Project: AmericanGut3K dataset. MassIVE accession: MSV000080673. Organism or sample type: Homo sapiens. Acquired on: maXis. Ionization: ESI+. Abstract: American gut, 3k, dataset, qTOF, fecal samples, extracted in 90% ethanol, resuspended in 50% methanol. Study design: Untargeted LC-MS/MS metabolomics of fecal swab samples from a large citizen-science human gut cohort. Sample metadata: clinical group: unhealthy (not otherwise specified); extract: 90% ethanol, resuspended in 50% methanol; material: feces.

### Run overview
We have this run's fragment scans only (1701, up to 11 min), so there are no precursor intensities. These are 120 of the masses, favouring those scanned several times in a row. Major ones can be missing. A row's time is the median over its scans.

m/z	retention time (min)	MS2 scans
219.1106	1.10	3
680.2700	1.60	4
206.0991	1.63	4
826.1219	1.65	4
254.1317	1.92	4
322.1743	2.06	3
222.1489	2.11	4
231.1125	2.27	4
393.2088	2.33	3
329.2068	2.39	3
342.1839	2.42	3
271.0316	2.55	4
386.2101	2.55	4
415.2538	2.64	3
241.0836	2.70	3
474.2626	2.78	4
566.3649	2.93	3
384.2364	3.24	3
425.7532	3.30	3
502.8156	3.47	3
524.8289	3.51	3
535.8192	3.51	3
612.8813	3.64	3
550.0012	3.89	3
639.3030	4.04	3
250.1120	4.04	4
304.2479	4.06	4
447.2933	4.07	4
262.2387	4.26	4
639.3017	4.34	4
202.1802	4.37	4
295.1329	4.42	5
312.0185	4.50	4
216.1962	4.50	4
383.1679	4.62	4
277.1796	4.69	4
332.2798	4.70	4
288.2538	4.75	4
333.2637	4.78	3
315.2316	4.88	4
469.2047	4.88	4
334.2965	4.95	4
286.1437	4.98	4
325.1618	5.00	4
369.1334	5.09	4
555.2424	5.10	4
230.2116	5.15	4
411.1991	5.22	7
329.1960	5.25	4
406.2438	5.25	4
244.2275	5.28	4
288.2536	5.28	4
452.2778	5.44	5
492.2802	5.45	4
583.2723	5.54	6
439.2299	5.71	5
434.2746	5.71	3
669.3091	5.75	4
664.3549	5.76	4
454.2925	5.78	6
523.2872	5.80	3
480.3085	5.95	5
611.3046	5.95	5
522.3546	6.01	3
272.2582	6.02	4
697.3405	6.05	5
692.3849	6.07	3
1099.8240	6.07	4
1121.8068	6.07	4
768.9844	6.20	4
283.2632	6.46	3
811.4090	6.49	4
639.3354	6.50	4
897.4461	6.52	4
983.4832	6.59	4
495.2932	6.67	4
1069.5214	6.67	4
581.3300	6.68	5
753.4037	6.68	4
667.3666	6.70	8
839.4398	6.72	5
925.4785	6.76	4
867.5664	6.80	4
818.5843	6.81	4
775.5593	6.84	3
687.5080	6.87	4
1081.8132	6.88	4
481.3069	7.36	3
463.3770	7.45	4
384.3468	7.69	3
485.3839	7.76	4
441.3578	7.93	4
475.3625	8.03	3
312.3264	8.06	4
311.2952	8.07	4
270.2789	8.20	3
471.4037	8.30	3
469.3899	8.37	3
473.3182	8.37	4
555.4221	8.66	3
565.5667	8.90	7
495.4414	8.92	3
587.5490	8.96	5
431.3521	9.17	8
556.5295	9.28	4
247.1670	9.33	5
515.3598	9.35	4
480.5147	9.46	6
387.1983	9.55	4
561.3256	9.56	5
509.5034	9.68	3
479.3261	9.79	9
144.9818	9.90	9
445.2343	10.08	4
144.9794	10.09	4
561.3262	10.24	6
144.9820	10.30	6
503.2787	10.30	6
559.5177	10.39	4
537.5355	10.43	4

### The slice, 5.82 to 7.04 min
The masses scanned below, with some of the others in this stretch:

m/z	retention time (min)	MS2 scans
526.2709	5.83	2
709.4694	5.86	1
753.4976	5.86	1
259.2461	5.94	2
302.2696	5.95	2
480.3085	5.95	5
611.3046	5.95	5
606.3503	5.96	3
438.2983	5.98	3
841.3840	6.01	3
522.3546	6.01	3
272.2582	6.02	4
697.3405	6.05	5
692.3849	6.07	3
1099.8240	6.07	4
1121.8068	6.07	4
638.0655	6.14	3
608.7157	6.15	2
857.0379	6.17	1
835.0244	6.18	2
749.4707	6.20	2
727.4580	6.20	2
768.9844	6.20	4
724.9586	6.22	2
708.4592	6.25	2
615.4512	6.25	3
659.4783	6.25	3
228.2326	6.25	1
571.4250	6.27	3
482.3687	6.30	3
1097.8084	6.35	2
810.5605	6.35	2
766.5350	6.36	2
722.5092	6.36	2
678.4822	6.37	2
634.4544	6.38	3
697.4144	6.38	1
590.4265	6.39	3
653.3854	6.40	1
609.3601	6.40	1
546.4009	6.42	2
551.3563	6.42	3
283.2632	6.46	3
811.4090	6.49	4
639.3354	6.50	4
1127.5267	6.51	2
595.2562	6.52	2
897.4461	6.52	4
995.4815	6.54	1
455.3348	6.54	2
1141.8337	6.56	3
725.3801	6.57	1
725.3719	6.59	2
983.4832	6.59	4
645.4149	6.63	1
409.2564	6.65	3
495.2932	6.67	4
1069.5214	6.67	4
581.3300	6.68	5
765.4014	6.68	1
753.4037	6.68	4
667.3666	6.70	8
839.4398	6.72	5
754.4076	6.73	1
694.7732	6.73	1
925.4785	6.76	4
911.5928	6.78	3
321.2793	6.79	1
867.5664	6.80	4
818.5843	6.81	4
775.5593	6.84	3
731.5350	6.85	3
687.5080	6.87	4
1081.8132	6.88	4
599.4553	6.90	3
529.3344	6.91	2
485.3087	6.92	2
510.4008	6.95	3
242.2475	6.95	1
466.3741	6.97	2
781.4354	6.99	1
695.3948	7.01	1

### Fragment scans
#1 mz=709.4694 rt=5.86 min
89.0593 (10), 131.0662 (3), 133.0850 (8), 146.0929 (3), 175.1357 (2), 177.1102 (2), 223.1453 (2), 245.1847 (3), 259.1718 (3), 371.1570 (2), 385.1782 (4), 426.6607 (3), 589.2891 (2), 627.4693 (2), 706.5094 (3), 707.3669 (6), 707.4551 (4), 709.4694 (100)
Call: Ion formula probably C34H70NaO13+. This ion alone may not settle the call.

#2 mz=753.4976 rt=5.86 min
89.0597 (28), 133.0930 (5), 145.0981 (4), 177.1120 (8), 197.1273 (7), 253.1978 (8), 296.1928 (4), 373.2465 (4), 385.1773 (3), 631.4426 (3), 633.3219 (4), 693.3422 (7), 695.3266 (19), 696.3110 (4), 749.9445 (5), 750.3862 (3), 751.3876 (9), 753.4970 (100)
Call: Ion formula probably C36H74NaO14+. This ion alone may not settle the call.

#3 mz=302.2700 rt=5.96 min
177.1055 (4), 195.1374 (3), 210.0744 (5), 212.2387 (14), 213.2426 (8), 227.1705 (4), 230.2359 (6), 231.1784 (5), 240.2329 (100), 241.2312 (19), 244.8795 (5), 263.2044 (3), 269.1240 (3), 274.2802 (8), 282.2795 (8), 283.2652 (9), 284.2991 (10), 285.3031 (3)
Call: Ion C17H36NO3+, likely [M+H]+ of C17H35NO3; structure open. A better scan would help confirm this.
Annotated peaks: m/z 240.2329 C15H30NO+ loss of C2H6O2

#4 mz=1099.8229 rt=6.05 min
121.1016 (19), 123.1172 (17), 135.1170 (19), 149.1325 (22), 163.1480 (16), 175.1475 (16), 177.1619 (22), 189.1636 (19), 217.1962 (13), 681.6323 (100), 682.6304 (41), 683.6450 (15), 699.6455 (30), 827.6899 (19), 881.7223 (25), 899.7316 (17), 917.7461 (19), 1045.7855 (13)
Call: Losses from the precursor: 3 H2O to 1045.7855. By mass alone: 163.1480 C12H19+, 149.1325 C11H17+, 135.1170 C10H15+, 123.1172 C9H15+, 121.1016 C9H13+. Formula: undetermined. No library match.

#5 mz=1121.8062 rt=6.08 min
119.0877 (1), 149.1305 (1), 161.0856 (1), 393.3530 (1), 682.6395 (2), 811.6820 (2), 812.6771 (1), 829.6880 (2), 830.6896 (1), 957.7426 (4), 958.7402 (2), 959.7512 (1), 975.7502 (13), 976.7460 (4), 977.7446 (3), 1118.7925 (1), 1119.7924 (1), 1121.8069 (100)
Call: Losses from the precursor: C6H10O4 to 975.7502. Formula: undetermined. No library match.

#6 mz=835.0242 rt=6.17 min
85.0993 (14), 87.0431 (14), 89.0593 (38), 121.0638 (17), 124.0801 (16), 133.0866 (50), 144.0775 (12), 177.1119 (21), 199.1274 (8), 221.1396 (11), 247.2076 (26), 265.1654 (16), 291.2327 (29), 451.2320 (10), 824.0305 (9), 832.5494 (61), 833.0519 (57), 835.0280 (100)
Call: By mass alone: 89.0593 C4H9O2+, 87.0431 C4H7O2+. Formula: undetermined. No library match.

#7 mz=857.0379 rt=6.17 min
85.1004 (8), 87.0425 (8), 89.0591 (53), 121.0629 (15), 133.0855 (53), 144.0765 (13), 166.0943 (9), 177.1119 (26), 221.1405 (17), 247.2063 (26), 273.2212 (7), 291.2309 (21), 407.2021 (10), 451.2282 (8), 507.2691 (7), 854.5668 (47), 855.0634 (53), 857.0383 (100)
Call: By mass alone: 89.0591 C4H9O2+, 85.1004 C6H13+. Formula: undetermined. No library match.

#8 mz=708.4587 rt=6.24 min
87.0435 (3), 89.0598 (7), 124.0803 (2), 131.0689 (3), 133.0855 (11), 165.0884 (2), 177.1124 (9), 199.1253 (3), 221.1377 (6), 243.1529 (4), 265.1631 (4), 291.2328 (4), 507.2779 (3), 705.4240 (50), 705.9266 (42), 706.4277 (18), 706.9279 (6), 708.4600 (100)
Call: By mass alone: 89.0598 C4H9O2+, 87.0435 C4H7O2+. Formula: undetermined. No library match.

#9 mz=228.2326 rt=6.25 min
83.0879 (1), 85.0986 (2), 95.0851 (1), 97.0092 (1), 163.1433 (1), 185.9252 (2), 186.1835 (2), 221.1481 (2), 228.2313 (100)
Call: Ion formula probably C14H30NO+.

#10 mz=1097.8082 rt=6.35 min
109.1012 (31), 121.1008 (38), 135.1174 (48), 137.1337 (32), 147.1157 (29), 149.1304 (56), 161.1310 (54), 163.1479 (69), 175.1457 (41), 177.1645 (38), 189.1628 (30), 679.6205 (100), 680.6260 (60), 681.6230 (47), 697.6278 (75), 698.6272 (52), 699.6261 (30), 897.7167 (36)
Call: By mass alone: 163.1479 C12H19+, 147.1157 C11H15+, 135.1174 C10H15+, 121.1008 C9H13+, 109.1012 C8H13+. Formula: undetermined. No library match.

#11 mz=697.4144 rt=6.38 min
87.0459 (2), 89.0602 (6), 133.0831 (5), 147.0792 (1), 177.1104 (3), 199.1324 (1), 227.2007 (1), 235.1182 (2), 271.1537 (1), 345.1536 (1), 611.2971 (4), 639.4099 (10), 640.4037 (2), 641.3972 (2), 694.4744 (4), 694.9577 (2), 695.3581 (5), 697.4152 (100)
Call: Ion formula probably C35H62NaO12+. This ion alone may not settle the call.

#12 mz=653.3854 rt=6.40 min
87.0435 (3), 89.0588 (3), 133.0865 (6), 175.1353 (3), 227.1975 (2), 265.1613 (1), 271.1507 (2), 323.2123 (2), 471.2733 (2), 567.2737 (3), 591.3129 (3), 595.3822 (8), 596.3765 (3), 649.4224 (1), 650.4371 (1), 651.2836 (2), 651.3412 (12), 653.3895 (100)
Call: Ion formula probably C33H58NaO11+. This ion alone may not settle the call.

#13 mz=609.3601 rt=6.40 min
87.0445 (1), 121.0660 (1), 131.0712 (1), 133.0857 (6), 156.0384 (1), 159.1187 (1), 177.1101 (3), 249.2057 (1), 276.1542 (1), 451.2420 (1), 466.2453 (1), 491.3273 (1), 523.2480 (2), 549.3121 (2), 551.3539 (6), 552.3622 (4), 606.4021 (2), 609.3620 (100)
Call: Ion formula probably C31H54NaO10+. This ion alone may not settle the call.

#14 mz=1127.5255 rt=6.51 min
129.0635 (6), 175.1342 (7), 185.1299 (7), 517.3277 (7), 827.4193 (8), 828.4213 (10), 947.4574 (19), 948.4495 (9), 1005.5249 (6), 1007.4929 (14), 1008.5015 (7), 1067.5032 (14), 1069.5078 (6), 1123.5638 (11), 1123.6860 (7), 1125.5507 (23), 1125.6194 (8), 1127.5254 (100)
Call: Losses from the precursor: C2H4O2 to 1067.5032, C6H12O6 to 947.4574. Formula: undetermined. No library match.

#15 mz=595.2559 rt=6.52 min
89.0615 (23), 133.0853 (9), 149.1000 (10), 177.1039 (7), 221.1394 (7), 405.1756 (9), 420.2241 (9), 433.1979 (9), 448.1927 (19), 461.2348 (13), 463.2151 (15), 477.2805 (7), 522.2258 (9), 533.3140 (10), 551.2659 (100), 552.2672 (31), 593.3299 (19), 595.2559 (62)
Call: Losses from the precursor: CO2 to 551.2659, C5H8O4 to 463.2151. Formula: undetermined. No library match.

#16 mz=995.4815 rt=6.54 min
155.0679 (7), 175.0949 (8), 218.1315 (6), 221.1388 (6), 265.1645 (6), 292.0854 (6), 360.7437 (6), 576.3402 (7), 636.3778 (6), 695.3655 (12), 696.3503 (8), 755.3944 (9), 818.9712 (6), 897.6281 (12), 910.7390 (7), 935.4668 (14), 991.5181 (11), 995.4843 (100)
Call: Ion formula probably C48H76NaO20+.
Annotated peaks: m/z 995.4843 C48H76NaO20+ precursor | m/z 935.4668 C48H71O18+ | m/z 755.3944 C40H60NaO12+ | m/z 576.3402 C34H49NaO6+• | m/z 265.1645 C12H25O6+ | m/z 221.1388 C10H21O5+ | m/z 175.0949 C8H15O4+ | m/z 155.0679 C6H12NaO3+

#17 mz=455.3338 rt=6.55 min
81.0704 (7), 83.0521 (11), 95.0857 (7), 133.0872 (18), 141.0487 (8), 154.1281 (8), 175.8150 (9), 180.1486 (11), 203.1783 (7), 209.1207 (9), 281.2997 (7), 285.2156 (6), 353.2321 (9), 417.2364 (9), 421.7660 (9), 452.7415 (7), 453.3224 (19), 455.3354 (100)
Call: Ion formula probably C24H48NaO6+. The call may need more than this one scan.

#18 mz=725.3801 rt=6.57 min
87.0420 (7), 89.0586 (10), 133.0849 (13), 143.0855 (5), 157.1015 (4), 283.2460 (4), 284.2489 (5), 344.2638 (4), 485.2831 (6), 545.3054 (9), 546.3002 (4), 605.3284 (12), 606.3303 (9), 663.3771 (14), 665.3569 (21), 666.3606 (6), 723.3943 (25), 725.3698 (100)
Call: Losses from the precursor: C2H4O2 to 665.3569. By mass alone: 157.1015 C12H13+, 143.0855 C11H11+, 89.0586 C4H9O2+. Formula: undetermined. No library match.

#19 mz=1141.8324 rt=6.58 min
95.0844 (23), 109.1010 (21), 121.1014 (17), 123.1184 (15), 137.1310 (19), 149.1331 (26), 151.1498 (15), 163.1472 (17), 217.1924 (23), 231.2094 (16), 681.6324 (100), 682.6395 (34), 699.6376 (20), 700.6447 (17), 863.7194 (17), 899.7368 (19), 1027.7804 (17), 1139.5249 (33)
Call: By mass alone: 163.1472 C12H19+, 121.1014 C9H13+, 109.1010 C8H13+. Formula: undetermined. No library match.

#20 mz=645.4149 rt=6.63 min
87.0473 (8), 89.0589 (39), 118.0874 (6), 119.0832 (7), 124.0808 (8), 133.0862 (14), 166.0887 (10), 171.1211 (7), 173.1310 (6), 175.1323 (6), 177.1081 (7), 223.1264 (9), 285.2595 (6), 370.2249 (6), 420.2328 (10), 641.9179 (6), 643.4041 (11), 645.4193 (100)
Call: By mass alone: 89.0589 C4H9O2+. Formula: undetermined. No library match.

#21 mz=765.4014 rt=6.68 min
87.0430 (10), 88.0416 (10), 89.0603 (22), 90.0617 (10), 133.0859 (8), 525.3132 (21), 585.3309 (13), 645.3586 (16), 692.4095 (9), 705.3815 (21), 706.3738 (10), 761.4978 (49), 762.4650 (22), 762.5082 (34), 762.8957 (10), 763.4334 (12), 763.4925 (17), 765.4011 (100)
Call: Losses from the precursor: C2H4O2 to 705.3815. By mass alone: 89.0603 C4H9O2+, 87.0430 C4H7O2+. Formula: undetermined. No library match.

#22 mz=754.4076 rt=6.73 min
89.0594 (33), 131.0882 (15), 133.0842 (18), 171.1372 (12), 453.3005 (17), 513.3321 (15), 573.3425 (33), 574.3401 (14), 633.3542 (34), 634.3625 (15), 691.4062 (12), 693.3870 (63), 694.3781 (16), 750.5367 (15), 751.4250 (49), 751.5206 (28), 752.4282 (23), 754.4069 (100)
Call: Losses from the precursor: C6H12O6 to 574.3401. By mass alone: 89.0594 C4H9O2+. Formula: undetermined. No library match.

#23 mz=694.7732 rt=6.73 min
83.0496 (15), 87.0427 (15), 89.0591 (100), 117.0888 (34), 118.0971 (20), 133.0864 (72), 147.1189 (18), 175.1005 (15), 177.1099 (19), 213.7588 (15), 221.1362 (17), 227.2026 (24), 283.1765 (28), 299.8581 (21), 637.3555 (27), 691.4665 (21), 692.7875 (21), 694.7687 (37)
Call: By mass alone: 118.0971 C4H12N3O+, 89.0591 C4H9O2+, 83.0496 C5H7O+. Formula: undetermined. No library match.

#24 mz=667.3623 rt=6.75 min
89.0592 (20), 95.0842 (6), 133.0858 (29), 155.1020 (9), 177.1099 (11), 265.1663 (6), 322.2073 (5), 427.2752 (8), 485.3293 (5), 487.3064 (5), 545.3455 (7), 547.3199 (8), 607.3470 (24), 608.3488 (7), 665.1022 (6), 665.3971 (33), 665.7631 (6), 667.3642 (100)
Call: By mass alone: 89.0592 C4H9O2+. Formula: undetermined. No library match.

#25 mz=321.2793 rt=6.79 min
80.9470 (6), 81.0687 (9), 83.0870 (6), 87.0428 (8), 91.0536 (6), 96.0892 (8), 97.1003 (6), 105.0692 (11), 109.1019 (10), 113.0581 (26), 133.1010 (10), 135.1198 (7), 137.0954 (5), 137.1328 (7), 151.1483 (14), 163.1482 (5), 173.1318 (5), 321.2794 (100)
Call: Ion formula probably C21H37O2+.
Annotated peaks: m/z 321.2794 C21H37O2+ precursor | m/z 173.1318 C13H17+ | m/z 163.1482 C12H19+ loss of C9H18O2 | m/z 151.1483 C11H19+ loss of C10H18O2 | m/z 137.1328 C10H17+ loss of C11H20O2 | m/z 137.0954 C9H13O+ loss of C12H24O | m/z 109.1019 C8H13+ | m/z 105.0692 C8H9+ | m/z 97.1003 C7H13+ | m/z 91.0536 C7H7+ | m/z 87.0428 C4H7O2+ | m/z 81.0687 C6H9+
Chance of each structure for C21H36O2 [M+H]+: pregnanediol, CC(O)C1CCC2C3CCC4CC(O)CCC4(C)C3CCC12C: 0.22 | none of these: 0.78

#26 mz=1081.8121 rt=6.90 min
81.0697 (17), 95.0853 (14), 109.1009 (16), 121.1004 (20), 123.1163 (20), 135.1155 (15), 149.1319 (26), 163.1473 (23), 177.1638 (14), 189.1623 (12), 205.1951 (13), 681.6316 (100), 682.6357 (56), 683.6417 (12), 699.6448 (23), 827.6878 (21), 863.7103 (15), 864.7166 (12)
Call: By mass alone: 163.1473 C12H19+, 149.1319 C11H17+, 123.1163 C9H15+, 121.1004 C9H13+, 109.1009 C8H13+, 95.0853 C7H11+, 81.0697 C6H9+. Formula: undetermined. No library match.

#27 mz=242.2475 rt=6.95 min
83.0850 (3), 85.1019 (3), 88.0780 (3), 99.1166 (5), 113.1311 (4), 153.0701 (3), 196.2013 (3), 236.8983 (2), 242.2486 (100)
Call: Ion formula C15H32NO+; adduct and structure open.

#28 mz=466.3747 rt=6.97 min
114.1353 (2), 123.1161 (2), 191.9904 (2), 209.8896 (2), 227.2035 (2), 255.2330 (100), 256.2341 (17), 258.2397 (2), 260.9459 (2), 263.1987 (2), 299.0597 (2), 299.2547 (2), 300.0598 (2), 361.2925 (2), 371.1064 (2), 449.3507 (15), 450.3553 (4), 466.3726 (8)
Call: Ion formula probably C24H52NO7+. A better scan would help confirm this.

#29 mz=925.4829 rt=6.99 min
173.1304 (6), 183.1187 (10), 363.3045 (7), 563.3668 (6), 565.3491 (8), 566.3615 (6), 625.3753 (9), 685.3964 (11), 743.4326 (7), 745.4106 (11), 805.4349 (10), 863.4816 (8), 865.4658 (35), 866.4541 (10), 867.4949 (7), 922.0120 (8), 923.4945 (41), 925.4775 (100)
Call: Ion formula probably C45H74NaO18+. A better scan would help confirm this.

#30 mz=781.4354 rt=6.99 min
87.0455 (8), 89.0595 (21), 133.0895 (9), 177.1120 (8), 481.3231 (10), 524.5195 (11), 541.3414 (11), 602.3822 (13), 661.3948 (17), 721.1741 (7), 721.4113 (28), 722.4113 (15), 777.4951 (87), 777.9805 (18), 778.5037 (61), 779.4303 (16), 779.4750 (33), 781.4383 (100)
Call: Losses from the precursor: C2H4O2 to 721.4113. By mass alone: 89.0595 C4H9O2+. Formula: undetermined. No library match.

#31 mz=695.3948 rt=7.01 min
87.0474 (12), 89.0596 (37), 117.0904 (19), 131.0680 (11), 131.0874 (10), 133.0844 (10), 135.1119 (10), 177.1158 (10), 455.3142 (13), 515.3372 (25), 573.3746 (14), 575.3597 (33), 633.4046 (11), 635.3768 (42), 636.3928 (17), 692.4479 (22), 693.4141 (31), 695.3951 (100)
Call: Ion formula probably C35H60NaO12+. A better scan would help confirm this.

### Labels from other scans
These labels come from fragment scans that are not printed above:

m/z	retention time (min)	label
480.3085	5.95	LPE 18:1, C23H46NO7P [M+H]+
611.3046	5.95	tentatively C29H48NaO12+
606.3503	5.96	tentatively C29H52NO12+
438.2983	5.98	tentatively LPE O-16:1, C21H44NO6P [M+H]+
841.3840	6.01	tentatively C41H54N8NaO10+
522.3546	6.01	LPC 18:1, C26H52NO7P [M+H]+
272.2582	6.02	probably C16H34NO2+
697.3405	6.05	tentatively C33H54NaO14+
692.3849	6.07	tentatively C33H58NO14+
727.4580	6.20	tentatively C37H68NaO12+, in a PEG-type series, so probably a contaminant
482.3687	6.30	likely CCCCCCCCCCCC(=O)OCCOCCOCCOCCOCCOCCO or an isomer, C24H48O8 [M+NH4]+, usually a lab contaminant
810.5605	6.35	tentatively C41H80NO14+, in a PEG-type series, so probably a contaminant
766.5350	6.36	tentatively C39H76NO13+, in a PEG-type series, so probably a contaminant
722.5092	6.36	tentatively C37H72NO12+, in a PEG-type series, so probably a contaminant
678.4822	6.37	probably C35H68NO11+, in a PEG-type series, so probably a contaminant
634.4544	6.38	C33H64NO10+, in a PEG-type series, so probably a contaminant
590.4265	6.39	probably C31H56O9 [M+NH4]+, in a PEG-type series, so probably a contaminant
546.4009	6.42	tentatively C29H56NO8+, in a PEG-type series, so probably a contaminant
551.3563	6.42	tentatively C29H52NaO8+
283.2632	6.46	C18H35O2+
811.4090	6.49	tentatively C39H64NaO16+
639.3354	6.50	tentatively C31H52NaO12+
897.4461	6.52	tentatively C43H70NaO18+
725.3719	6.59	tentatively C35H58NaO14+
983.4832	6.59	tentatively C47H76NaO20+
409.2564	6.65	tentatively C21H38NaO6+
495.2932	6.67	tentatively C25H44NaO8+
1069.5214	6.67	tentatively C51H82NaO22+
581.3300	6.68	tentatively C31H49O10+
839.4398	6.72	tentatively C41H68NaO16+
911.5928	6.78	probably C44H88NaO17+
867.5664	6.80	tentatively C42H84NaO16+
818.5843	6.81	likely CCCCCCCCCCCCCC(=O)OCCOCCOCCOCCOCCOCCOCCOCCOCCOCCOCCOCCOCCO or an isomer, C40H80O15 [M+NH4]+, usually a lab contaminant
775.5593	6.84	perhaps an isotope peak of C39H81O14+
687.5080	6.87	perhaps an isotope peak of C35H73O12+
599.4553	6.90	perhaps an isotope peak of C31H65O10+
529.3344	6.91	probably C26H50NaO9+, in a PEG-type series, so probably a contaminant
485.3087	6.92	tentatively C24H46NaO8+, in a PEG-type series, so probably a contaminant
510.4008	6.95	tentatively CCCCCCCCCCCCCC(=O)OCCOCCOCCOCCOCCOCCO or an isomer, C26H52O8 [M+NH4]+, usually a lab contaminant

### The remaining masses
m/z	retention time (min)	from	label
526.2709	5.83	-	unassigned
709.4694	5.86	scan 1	tentatively C34H70NaO13+
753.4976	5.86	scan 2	tentatively C36H74NaO14+
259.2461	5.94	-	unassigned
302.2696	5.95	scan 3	probably C17H35NO3 [M+H]+
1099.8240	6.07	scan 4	unassigned
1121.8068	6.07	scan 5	unassigned
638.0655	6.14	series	likely a PEG-type polymer or detergent, one of a series with steps of C2H4O
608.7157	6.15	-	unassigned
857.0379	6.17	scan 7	unassigned
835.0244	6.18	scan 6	unassigned
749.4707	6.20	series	likely a PEG-type polymer or detergent, one of a series with steps of C2H4O
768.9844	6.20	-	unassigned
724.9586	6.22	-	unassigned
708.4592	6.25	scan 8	unassigned
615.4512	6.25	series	likely a PEG-type polymer or detergent, one of a series with steps of C2H4O
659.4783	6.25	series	likely a PEG-type polymer or detergent, one of a series with steps of C2H4O
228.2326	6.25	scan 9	tentatively C14H30NO+
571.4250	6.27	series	likely a PEG-type polymer or detergent, one of a series with steps of C2H4O
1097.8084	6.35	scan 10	unassigned
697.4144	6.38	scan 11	tentatively C35H62NaO12+
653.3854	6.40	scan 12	tentatively C33H58NaO11+
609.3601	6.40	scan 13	tentatively C31H54NaO10+
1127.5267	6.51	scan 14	unassigned
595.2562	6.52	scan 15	unassigned
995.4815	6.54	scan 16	tentatively C48H76NaO20+
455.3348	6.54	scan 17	tentatively C24H48NaO6+
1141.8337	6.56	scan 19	unassigned
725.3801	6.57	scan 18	unassigned
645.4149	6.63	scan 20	unassigned
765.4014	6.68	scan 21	unassigned
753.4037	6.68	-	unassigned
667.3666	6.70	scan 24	unassigned
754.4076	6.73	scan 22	unassigned
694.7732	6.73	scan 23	unassigned
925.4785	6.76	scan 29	tentatively C45H74NaO18+
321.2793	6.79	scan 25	tentatively C21H37O2+
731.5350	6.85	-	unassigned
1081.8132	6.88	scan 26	unassigned
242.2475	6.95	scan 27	probably C15H32NO+
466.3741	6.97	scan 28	tentatively C24H52NO7+
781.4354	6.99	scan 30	unassigned
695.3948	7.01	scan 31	tentatively C35H60NaO12+